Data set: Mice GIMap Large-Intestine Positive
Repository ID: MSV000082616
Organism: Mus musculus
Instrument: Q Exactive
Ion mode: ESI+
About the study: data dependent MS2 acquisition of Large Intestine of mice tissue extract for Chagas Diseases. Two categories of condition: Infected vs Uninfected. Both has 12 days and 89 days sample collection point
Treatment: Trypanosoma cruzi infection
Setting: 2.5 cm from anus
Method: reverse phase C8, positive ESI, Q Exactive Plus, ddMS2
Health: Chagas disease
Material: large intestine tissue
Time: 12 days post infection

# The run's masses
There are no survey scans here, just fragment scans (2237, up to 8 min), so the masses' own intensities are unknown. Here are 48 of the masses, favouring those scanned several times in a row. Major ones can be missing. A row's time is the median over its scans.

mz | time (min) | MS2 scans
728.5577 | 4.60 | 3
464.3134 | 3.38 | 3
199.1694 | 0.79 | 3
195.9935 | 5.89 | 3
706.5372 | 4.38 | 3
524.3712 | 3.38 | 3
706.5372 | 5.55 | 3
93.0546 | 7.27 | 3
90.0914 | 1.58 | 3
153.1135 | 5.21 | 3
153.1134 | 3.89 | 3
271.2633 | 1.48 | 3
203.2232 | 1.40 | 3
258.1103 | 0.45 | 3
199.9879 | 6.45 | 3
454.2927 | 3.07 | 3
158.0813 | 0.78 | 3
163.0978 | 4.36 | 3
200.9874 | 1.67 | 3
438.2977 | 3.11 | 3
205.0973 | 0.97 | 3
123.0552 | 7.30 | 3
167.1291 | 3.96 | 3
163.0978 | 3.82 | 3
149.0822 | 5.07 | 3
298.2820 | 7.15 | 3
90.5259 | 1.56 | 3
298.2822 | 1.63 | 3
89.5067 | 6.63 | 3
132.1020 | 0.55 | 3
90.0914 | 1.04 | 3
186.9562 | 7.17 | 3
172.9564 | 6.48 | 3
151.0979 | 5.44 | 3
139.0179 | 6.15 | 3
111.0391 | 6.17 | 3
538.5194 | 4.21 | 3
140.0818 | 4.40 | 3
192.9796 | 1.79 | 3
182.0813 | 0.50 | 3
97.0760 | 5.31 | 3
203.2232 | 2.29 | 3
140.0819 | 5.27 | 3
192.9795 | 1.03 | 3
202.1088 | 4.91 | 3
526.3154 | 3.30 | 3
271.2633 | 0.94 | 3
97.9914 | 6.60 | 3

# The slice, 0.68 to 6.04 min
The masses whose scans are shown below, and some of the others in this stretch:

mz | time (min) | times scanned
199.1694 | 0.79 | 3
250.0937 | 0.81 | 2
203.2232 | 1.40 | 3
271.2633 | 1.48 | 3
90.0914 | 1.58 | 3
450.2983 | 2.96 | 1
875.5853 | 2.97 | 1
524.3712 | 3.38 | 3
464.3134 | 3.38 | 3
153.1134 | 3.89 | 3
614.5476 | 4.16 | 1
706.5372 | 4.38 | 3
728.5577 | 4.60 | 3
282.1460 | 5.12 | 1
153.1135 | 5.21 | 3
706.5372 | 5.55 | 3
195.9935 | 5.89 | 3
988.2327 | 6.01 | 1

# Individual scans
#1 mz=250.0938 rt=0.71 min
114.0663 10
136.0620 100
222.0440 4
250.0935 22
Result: Ranked ion formulas (unconfirmed): C10H12N5O3+, score 0.81. If right, neutral C10H11N5O3, [M+H]+. If C10H12N5O3+: fragment formulas: 136.0620 C5H6N5+, 114.0663 C4H8N3O+.

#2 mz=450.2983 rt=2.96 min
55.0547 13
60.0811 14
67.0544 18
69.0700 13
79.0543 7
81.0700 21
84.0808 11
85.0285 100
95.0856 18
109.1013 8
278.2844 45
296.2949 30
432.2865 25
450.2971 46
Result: Tentative composition C22H45NO6P+. Another ion of the same compound would help confirm this. Estimated probability 0.89.
Peaks:
- m/z 55.0547 C4H7+
- m/z 60.0811 C3H10N+
- m/z 67.0544 C5H7+
- m/z 69.0700 C5H9+
- m/z 79.0543 C6H7+
- m/z 81.0700 C6H9+
- m/z 84.0808 C5H10N+
- m/z 85.0285 C4H5O2+
- m/z 95.0856 C7H11+
- m/z 109.1013 C8H13+
- m/z 278.2844 C19H36N+ (C3H9O6P lost)
- m/z 296.2949 C19H38NO+ (C3H7O5P lost)
- m/z 432.2865 C22H43NO5P+ (H2O lost)
- m/z 450.2971 C22H45NO6P+ precursor

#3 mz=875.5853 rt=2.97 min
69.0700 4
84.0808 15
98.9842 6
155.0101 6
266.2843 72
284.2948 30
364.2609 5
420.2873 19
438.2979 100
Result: Tentative composition C42H89N2O12P2+. Estimated probability 0.58.
Peaks:
- m/z 69.0700 C5H9+
- m/z 84.0808 C5H10N+
- m/z 98.9842 H4O4P+
- m/z 155.0101 C3H8O5P+
- m/z 266.2843 C18H36N+
- m/z 284.2948 C18H38NO+
- m/z 364.2609 C18H39NO4P+
- m/z 420.2873 C21H43NO5P+
- m/z 438.2979 C21H45NO6P+

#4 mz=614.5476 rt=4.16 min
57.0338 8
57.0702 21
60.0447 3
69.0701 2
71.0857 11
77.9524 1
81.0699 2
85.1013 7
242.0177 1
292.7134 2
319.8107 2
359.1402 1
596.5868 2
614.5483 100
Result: Probably Cer 38:2;O2, C38H73NO3, as [M+Na]+. Another ion of the same compound would help confirm this. Estimated probability 0.71.
Peaks:
- m/z 57.0338 C3H5O+
- m/z 57.0702 C4H9+
- m/z 60.0447 C2H6NO+
- m/z 69.0701 C5H9+
- m/z 71.0857 C5H11+
- m/z 81.0699 C6H9+
- m/z 85.1013 C6H13+
- m/z 614.5483 C38H73NNaO3+ precursor

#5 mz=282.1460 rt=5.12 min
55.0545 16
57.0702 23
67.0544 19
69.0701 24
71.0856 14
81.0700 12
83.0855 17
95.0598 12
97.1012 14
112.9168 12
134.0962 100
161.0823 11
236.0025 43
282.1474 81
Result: Tentative composition C14H16N7+. Another ion of the same compound would help confirm this. Estimated probability 0.58.
Peaks:
- m/z 55.0545 C4H7+
- m/z 57.0702 C4H9+
- m/z 67.0544 C5H7+
- m/z 69.0701 C5H9+
- m/z 71.0856 C5H11+
- m/z 81.0700 C6H9+
- m/z 83.0855 C6H11+ (C8H5N7 lost)
- m/z 95.0598 C5H7N2+ (C9H9N5 lost)
- m/z 134.0962 C9H12N+ (C5H4N6 lost)
- m/z 161.0823 C8H9N4+ (C6H7N3 lost)
- m/z 282.1474 C14H16N7+ precursor

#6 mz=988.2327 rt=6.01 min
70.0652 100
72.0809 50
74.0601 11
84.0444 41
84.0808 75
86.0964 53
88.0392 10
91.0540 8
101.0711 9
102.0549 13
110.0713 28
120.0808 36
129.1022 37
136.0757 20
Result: Small ions: 136.0757 C8H10NO+, 129.1022 C6H13N2O+, 120.0808 C8H10N+, 110.0713 C5H8N3+, 102.0549 C4H8NO2+, 101.0711 C4H9N2O+, 91.0540 C7H7+, 88.0392 C3H6NO2+, 86.0964 C5H12N+, 84.0808 C5H10N+, 84.0444 C4H6NO+, 74.0601 C3H8NO+, 72.0809 C4H10N+, 70.0652 C4H8N+. Commonly read as 136.0757 (tyrosine immonium), 120.0808 (phenylalanine immonium), 110.0713 (histidine immonium), though other structures fit.

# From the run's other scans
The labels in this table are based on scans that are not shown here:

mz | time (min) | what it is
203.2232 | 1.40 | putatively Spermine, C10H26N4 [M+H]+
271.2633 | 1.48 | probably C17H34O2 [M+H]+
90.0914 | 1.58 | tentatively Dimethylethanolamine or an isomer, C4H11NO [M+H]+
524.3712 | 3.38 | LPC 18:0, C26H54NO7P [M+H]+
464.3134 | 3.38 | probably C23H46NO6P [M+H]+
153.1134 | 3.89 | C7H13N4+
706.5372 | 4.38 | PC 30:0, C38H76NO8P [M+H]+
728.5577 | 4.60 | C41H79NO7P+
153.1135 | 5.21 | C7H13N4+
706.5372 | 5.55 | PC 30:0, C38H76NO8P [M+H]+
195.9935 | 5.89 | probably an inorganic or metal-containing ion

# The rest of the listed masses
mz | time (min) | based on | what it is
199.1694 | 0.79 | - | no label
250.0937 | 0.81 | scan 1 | no label
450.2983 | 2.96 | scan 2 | tentatively C22H45NO6P+
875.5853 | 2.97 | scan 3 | tentatively C42H89N2O12P2+
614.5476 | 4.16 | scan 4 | likely Cer 38:2;O2, C38H73NO3 [M+Na]+
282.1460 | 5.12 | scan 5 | tentatively C14H16N7+
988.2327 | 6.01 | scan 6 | no label